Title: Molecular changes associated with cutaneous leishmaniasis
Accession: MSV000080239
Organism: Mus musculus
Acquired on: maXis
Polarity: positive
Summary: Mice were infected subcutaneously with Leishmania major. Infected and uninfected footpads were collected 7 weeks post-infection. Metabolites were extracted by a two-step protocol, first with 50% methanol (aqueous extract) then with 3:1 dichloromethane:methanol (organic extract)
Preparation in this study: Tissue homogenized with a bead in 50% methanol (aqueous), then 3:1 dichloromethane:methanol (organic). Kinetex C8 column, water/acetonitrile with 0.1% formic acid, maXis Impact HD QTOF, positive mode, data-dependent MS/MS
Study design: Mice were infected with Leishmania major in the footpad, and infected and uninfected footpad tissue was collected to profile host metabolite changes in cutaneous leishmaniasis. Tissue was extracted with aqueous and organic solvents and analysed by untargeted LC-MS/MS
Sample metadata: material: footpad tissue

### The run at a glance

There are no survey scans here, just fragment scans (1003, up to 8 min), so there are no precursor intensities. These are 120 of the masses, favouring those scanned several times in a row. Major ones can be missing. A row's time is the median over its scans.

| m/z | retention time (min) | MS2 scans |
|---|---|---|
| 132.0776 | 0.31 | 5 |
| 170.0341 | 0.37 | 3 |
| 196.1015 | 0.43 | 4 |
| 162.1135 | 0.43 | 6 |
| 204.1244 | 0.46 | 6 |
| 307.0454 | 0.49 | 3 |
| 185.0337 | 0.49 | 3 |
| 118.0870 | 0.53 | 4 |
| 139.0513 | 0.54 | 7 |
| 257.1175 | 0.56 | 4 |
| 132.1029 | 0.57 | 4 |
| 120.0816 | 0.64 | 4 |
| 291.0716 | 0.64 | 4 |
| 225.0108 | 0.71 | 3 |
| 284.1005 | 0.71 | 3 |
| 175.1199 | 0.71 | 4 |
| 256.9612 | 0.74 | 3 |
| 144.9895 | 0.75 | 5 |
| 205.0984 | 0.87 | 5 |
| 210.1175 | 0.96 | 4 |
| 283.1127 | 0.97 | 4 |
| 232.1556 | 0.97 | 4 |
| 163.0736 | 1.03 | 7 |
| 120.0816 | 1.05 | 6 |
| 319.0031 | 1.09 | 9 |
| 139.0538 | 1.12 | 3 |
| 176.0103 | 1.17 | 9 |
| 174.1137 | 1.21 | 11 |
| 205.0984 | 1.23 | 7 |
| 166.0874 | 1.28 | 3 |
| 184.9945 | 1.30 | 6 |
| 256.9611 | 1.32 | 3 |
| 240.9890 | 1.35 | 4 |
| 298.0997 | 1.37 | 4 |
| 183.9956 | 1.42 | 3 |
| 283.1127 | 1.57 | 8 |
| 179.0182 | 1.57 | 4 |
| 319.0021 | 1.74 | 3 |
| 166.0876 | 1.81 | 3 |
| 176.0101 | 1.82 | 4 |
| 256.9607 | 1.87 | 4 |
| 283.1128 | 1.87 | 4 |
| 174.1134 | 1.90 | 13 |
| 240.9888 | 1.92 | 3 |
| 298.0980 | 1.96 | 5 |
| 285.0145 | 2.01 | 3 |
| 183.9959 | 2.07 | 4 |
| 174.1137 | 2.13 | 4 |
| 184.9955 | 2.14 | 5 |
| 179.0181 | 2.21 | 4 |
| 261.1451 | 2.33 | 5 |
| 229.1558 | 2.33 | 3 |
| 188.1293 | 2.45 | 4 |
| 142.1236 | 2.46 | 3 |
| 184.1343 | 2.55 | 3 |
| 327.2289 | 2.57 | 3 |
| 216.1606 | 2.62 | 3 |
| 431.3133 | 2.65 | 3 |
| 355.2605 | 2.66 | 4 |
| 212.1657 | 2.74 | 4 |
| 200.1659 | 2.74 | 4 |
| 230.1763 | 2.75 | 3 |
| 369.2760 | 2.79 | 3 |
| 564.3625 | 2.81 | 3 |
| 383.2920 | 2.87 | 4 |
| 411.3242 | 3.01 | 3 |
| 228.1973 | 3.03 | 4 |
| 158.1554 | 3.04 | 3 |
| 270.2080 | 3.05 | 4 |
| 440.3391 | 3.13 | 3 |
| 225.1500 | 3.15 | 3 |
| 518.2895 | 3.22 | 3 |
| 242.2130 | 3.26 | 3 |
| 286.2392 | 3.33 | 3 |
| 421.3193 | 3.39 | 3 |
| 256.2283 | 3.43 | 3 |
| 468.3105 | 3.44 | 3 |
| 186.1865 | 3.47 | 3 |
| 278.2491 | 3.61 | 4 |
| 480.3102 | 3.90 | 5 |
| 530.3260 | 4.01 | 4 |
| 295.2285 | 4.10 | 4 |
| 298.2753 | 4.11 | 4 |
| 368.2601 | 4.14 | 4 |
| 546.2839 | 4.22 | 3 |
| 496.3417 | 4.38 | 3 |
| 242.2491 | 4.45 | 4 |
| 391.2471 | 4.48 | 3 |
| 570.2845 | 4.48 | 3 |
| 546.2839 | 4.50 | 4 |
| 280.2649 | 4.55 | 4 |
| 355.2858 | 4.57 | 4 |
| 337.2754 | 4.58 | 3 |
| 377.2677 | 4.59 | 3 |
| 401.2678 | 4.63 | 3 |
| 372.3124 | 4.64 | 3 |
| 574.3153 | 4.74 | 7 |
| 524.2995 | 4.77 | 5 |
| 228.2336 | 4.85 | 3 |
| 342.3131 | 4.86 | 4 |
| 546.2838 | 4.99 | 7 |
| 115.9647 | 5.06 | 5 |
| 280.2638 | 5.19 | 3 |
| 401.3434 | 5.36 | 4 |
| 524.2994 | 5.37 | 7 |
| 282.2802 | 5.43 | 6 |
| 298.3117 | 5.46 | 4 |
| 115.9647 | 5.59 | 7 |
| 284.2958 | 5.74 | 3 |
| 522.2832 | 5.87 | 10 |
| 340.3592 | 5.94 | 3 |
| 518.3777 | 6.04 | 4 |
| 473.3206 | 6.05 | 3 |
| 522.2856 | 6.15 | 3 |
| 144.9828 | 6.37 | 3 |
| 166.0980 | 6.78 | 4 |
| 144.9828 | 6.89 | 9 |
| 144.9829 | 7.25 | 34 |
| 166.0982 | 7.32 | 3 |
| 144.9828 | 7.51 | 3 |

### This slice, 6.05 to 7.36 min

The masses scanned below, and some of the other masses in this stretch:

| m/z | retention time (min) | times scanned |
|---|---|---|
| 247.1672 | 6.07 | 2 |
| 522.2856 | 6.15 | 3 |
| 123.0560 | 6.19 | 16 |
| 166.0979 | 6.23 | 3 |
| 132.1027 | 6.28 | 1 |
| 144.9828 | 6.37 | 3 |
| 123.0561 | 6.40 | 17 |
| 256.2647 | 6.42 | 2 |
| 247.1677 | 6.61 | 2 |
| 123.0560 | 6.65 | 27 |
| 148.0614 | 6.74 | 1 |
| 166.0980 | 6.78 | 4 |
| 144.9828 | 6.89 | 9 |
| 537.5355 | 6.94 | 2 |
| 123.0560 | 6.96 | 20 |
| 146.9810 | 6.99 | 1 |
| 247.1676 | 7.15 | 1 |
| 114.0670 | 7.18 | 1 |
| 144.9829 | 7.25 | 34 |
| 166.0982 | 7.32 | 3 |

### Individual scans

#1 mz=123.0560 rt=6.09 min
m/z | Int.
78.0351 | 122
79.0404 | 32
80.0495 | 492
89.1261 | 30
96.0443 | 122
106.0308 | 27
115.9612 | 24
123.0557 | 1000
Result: Best structure, with high confidence: Nicotinamide, NC(=O)c1cccnc1 (C6H6N2O, [M+H]+). Confidence 0.90. Class: Pyridines and derivatives.
Candidates for C6H6N2O [M+H]+, with the chance of each:
- Nicotinamide, NC(=O)c1cccnc1: 90%
- none of these: 10%
Assigned peaks:
- 78.0351: C5H4N+ loss of CH3NO
- 80.0495: C5H6N+ loss of HNCO
- 96.0443: C5H6NO+ loss of HCN
- 106.0308: C6H4NO+ loss of NH3
- 123.0557: precursor

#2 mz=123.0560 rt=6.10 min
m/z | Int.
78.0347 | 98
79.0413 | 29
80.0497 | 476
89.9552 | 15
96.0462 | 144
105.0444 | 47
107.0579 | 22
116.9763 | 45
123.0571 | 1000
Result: Likely Nicotinamide, NC(=O)c1cccnc1 (C6H6N2O, [M+H]+). Confidence 0.89. Class: Pyridines and derivatives.
Candidates for C6H6N2O [M+H]+, with the chance of each:
- Nicotinamide, NC(=O)c1cccnc1: 89%
- none of these: 11%
Assigned peaks:
- 78.0347: C5H4N+ loss of CH3NO
- 80.0497: C5H6N+ loss of HNCO
- 96.0462: C5H6NO+ loss of HCN
- 105.0444: C6H5N2+ loss of H2O
- 123.0571: precursor

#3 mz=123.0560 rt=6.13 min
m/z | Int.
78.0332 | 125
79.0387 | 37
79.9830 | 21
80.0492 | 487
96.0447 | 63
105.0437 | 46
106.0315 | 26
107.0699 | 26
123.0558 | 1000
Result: Likely Nicotinamide, NC(=O)c1cccnc1 (C6H6N2O, [M+H]+). Confidence 0.89. Class: Pyridines and derivatives.
Candidates for C6H6N2O [M+H]+, with the chance of each:
- Nicotinamide, NC(=O)c1cccnc1: 89%
- none of these: 11%
Assigned peaks:
- 78.0332: C5H4N+ loss of CH3NO
- 80.0492: C5H6N+ loss of HNCO
- 96.0447: C5H6NO+ loss of HCN
- 105.0437: C6H5N2+ loss of H2O
- 123.0558: precursor

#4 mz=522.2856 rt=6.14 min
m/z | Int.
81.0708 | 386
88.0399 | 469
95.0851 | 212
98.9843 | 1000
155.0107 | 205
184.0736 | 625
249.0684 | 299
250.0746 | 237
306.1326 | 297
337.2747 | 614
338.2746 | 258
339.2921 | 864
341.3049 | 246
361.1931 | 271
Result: Tentatively the lipid LPS 18:2 (C24H44NO9P, [M+H]+). Confidence 0.58.
Assigned peaks:
- 81.0708: C6H9+
- 88.0399: C3H6NO2+
- 95.0851: C7H11+
- 98.9843: H4O4P+
- 155.0107: C3H8O5P+
- 184.0736: C5H15NO4P+
- 306.1326: C9H25NO8P+
- 337.2747: C21H37O3+ loss of C3H8NO6P
- 339.2921: C21H39O3+ loss of C3H6NO6P
- 341.3049: C21H41O3+ loss of C3H4NO6P
- 361.1931: C21H30O3P+

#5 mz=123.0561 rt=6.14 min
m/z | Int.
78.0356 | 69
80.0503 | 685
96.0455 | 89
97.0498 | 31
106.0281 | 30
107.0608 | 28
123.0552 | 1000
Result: Likely Nicotinamide, NC(=O)c1cccnc1 (C6H6N2O, [M+H]+). Confidence 0.90. Class: Pyridines and derivatives.
Candidates for C6H6N2O [M+H]+, with the chance of each:
- Nicotinamide, NC(=O)c1cccnc1: 90%
- none of these: 10%
Assigned peaks:
- 78.0356: C5H4N+ loss of CH3NO
- 80.0503: C5H6N+ loss of HNCO
- 96.0455: C5H6NO+ loss of HCN
- 106.0281: C6H4NO+ loss of NH3
- 123.0552: precursor

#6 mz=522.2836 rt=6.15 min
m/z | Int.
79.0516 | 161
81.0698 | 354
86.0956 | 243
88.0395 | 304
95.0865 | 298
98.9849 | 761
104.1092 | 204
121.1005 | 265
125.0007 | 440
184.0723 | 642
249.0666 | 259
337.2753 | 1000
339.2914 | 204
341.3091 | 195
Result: Low-mass fragments fit 95.0865 C7H11+, 88.0395 C3H6NO2+, 86.0956 C5H12N+. No formula scored well. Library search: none.

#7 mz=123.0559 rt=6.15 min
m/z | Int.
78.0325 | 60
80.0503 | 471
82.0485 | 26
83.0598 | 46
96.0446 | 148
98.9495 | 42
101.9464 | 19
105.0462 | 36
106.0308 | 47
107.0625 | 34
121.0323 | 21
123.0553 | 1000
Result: Likely Nicotinamide, NC(=O)c1cccnc1 (C6H6N2O, [M+H]+). Confidence 0.87. Class: Pyridines and derivatives.
Candidates for C6H6N2O [M+H]+, with the chance of each:
- Nicotinamide, NC(=O)c1cccnc1: 87%
- none of these: 13%
Assigned peaks:
- 78.0325: C5H4N+ loss of CH3NO
- 80.0503: C5H6N+ loss of HNCO
- 96.0446: C5H6NO+ loss of HCN
- 105.0462: C6H5N2+ loss of H2O
- 106.0308: C6H4NO+ loss of NH3
- 123.0553: precursor

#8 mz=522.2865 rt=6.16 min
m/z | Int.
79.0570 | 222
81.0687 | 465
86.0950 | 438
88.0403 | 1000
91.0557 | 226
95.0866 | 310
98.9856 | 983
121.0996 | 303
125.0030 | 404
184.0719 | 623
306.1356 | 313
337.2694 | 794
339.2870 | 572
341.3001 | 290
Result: Low-mass fragments fit 95.0866 C7H11+, 88.0403 C3H6NO2+, 86.0950 C5H12N+. No formula scored well. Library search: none.

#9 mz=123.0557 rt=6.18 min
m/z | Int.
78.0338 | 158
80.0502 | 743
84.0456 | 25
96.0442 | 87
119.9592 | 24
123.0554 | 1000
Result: Likely Nicotinamide, NC(=O)c1cccnc1 (C6H6N2O, [M+H]+). Confidence 0.89. Class: Pyridines and derivatives.
Candidates for C6H6N2O [M+H]+, with the chance of each:
- Nicotinamide, NC(=O)c1cccnc1: 89%
- none of these: 11%
Assigned peaks:
- 78.0338: C5H4N+ loss of CH3NO
- 80.0502: C5H6N+ loss of HNCO
- 96.0442: C5H6NO+ loss of HCN
- 123.0554: precursor

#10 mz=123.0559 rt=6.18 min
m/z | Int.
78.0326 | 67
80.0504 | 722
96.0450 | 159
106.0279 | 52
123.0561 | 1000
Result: Likely Nicotinamide, NC(=O)c1cccnc1 (C6H6N2O, [M+H]+). Confidence 0.90. Class: Pyridines and derivatives.
Candidates for C6H6N2O [M+H]+, with the chance of each:
- Nicotinamide, NC(=O)c1cccnc1: 90%
- none of these: 10%
Assigned peaks:
- 78.0326: C5H4N+ loss of CH3NO
- 80.0504: C5H6N+ loss of HNCO
- 96.0450: C5H6NO+ loss of HCN
- 106.0279: C6H4NO+ loss of NH3
- 123.0561: precursor

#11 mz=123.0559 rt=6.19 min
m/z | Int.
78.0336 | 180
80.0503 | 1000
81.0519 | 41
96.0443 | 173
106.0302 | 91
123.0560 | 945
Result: Best structure, with high confidence: Nicotinamide, NC(=O)c1cccnc1 (C6H6N2O, [M+H]+). Confidence 0.90. Class: Pyridines and derivatives.
Candidates for C6H6N2O [M+H]+, with the chance of each:
- Nicotinamide, NC(=O)c1cccnc1: 90%
- none of these: 10%
Assigned peaks:
- 78.0336: C5H4N+ loss of CH3NO
- 80.0503: C5H6N+ loss of HNCO
- 96.0443: C5H6NO+ loss of HCN
- 106.0302: C6H4NO+ loss of NH3
- 123.0560: precursor

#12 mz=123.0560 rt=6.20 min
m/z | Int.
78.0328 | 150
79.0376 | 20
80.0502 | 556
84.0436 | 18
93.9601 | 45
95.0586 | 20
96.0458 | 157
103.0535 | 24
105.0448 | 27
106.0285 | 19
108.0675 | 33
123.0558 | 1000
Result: Likely Nicotinamide, NC(=O)c1cccnc1 (C6H6N2O, [M+H]+). Confidence 0.89. Class: Pyridines and derivatives.
Candidates for C6H6N2O [M+H]+, with the chance of each:
- Nicotinamide, NC(=O)c1cccnc1: 89%
- none of these: 11%
Assigned peaks:
- 78.0328: C5H4N+ loss of CH3NO
- 80.0502: C5H6N+ loss of HNCO
- 96.0458: C5H6NO+ loss of HCN
- 105.0448: C6H5N2+ loss of H2O
- 123.0558: precursor

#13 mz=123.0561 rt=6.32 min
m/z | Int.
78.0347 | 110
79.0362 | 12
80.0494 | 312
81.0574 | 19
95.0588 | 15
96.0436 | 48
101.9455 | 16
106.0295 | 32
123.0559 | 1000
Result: Best structure, with high confidence: Nicotinamide, NC(=O)c1cccnc1 (C6H6N2O, [M+H]+). Confidence 0.90. Class: Pyridines and derivatives.
Candidates for C6H6N2O [M+H]+, with the chance of each:
- Nicotinamide, NC(=O)c1cccnc1: 90%
- none of these: 10%
Assigned peaks:
- 78.0347: C5H4N+ loss of CH3NO
- 80.0494: C5H6N+ loss of HNCO
- 95.0588: C5H7N2+ loss of CO
- 96.0436: C5H6NO+ loss of HCN
- 106.0295: C6H4NO+ loss of NH3
- 123.0559: precursor

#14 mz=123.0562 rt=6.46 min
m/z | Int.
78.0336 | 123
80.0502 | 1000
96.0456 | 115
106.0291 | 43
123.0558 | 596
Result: Best structure, with high confidence: Nicotinamide, NC(=O)c1cccnc1 (C6H6N2O, [M+H]+). Confidence 0.90. Class: Pyridines and derivatives.
Candidates for C6H6N2O [M+H]+, with the chance of each:
- Nicotinamide, NC(=O)c1cccnc1: 90%
- none of these: 10%
Assigned peaks:
- 78.0336: C5H4N+ loss of CH3NO
- 80.0502: C5H6N+ loss of HNCO
- 96.0456: C5H6NO+ loss of HCN
- 106.0291: C6H4NO+ loss of NH3
- 123.0558: precursor

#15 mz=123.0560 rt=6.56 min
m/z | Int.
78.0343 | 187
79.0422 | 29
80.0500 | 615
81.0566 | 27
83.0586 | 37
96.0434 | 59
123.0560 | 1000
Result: Best structure, with high confidence: Nicotinamide, NC(=O)c1cccnc1 (C6H6N2O, [M+H]+). Confidence 0.90. Class: Pyridines and derivatives.
Candidates for C6H6N2O [M+H]+, with the chance of each:
- Nicotinamide, NC(=O)c1cccnc1: 90%
- none of these: 10%
Assigned peaks:
- 78.0343: C5H4N+ loss of CH3NO
- 80.0500: C5H6N+ loss of HNCO
- 96.0434: C5H6NO+ loss of HCN
- 123.0560: precursor

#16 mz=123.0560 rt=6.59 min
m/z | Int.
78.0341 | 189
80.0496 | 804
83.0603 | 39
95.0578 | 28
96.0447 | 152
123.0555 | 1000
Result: Best structure, with high confidence: Nicotinamide, NC(=O)c1cccnc1 (C6H6N2O, [M+H]+). Confidence 0.90.
Candidates for C6H6N2O [M+H]+, with the chance of each:
- Nicotinamide, NC(=O)c1cccnc1: 90%
- none of these: 10%
Assigned peaks:
- 78.0341: C5H4N+ loss of CH3NO
- 80.0496: C5H6N+ loss of HNCO
- 96.0447: C5H6NO+ loss of HCN
- 123.0555: precursor

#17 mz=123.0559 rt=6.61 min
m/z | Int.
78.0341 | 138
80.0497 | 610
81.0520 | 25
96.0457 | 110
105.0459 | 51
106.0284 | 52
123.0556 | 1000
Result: Best structure, with high confidence: Nicotinamide, NC(=O)c1cccnc1 (C6H6N2O, [M+H]+). Confidence 0.90.
Candidates for C6H6N2O [M+H]+, with the chance of each:
- Nicotinamide, NC(=O)c1cccnc1: 90%
- none of these: 10%
Assigned peaks:
- 78.0341: C5H4N+ loss of CH3NO
- 80.0497: C5H6N+ loss of HNCO
- 96.0457: C5H6NO+ loss of HCN
- 105.0459: C6H5N2+ loss of H2O
- 106.0284: C6H4NO+ loss of NH3
- 123.0556: precursor

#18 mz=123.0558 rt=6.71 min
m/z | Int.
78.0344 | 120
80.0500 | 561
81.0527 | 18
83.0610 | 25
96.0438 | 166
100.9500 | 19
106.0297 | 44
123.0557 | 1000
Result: Best structure, with high confidence: Nicotinamide, NC(=O)c1cccnc1 (C6H6N2O, [M+H]+). Confidence 0.90. Class: Pyridines and derivatives.
Candidates for C6H6N2O [M+H]+, with the chance of each:
- Nicotinamide, NC(=O)c1cccnc1: 90%
- none of these: 10%
Assigned peaks:
- 78.0344: C5H4N+ loss of CH3NO
- 80.0500: C5H6N+ loss of HNCO
- 96.0438: C5H6NO+ loss of HCN
- 106.0297: C6H4NO+ loss of NH3
- 123.0557: precursor

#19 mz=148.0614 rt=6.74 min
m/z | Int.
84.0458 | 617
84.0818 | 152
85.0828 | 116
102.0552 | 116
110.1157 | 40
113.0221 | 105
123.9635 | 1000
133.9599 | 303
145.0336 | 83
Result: The ion is C5H10NO4+. Some main peaks are unassigned, so the spectrum may be mixed.

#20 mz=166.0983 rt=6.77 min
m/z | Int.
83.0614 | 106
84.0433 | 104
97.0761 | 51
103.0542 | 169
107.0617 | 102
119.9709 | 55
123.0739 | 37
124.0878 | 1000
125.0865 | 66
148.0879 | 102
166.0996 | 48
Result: C8H12N3O+; most likely C8H11N3O as [M+H]+. No structure assigned. Confidence 0.94. Class: Organonitrogen compounds.
Candidates for C8H11N3O [M+H]+, with the chance of each:
- N-(4,6-dimethylpyrimidin-2-yl)acetamide, CC(=O)Nc1nc(C)cc(C)n1: 5%
- N-(2,5-dimethylpyrimidin-4-yl)acetamide, CC(=O)Nc1nc(C)ncc1C (in silico): 5%
- none of these: 90%
Assigned peaks:
- 83.0614: C4H7N2+ loss of C4H5NO
- 84.0433: C4H6NO+ loss of C4H6N2
- 97.0761: C5H9N2+ loss of C3H3NO
- 107.0617: C6H7N2+ loss of C2H5NO
- 124.0878: C6H10N3+ loss of C2H2O
- 148.0879: C8H10N3+ loss of H2O
- 166.0996: precursor

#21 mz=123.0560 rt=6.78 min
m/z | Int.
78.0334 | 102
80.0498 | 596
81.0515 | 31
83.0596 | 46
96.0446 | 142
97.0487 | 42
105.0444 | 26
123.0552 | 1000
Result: Best structure, with high confidence: Nicotinamide, NC(=O)c1cccnc1 (C6H6N2O, [M+H]+). Confidence 0.90.
Candidates for C6H6N2O [M+H]+, with the chance of each:
- Nicotinamide, NC(=O)c1cccnc1: 90%
- none of these: 10%
Assigned peaks:
- 78.0334: C5H4N+ loss of CH3NO
- 80.0498: C5H6N+ loss of HNCO
- 96.0446: C5H6NO+ loss of HCN
- 105.0444: C6H5N2+ loss of H2O
- 123.0552: precursor

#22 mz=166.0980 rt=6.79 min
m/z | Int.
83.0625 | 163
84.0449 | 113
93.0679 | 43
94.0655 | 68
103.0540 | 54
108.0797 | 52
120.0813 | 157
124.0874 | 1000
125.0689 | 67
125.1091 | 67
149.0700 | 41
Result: C8H12N3O+; most likely C8H11N3O as [M+H]+. No structure assigned. Confidence 0.84.
Assigned peaks:
- 84.0449: C4H6NO+ loss of C4H6N2
- 94.0655: C6H8N+ loss of C2H4N2O
- 108.0797: C7H10N+ loss of CH2N2O
- 124.0874: C6H10N3+ loss of C2H2O
- 149.0700: C8H9N2O+ loss of NH3

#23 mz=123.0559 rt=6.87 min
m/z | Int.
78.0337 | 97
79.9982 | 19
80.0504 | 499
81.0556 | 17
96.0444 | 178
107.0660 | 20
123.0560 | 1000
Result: Best structure, with high confidence: Nicotinamide, NC(=O)c1cccnc1 (C6H6N2O, [M+H]+). Confidence 0.90. Class: Pyridines and derivatives.
Candidates for C6H6N2O [M+H]+, with the chance of each:
- Nicotinamide, NC(=O)c1cccnc1: 90%
- none of these: 10%
Assigned peaks:
- 78.0337: C5H4N+ loss of CH3NO
- 80.0504: C5H6N+ loss of HNCO
- 96.0444: C5H6NO+ loss of HCN
- 123.0560: precursor

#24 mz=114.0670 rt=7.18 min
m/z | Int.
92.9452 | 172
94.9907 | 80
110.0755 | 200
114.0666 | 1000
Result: Tentative composition C4H8N3O+.

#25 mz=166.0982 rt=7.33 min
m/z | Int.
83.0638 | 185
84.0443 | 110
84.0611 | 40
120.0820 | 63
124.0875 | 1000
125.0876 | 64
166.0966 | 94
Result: C8H12N3O+; most likely C8H11N3O as [M+H]+. No structure assigned. Confidence 0.95.
Candidates for C8H11N3O [M+H]+, with the chance of each:
- N-(4,6-dimethylpyrimidin-2-yl)acetamide, CC(=O)Nc1nc(C)cc(C)n1: 5%
- N-(2,5-dimethylpyrimidin-4-yl)acetamide, CC(=O)Nc1nc(C)ncc1C (in silico): 5%
- none of these: 90%
Assigned peaks:
- 84.0443: C4H6NO+ loss of C4H6N2
- 124.0875: C6H10N3+ loss of C2H2O
- 166.0966: precursor

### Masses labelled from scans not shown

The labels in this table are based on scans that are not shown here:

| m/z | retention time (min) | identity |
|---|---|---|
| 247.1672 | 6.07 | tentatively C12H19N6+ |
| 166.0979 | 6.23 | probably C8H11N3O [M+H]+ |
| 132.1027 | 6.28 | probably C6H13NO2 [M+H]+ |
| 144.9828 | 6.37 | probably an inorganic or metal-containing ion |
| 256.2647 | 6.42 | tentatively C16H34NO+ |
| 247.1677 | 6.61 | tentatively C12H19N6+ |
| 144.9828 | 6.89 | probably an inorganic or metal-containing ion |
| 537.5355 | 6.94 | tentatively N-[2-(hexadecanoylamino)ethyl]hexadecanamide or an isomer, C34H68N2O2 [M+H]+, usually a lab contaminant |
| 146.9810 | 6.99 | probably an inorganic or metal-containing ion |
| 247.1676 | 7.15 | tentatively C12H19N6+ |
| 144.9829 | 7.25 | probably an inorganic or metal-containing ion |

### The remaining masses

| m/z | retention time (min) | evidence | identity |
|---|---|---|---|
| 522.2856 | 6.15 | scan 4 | tentatively LPS 18:2, C24H44NO9P [M+H]+ |
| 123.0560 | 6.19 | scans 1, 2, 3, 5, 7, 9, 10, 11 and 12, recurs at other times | Nicotinamide, C6H6N2O [M+H]+ (perhaps background, or a peak's tail) |
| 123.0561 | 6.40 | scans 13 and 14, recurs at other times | Nicotinamide, C6H6N2O [M+H]+ (perhaps background, or a peak's tail) |
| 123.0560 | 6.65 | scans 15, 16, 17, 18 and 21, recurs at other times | Nicotinamide, C6H6N2O [M+H]+ (perhaps background, or a peak's tail) |
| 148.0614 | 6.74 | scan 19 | probably C5H10NO4+ (the spectrum may be mixed) |
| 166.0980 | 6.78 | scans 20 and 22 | probably C8H11N3O [M+H]+ |
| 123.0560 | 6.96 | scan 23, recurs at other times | Nicotinamide, C6H6N2O [M+H]+ (perhaps background, or a peak's tail) |
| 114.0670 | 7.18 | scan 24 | tentatively C4H8N3O+ |
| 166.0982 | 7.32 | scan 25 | probably C8H11N3O [M+H]+ |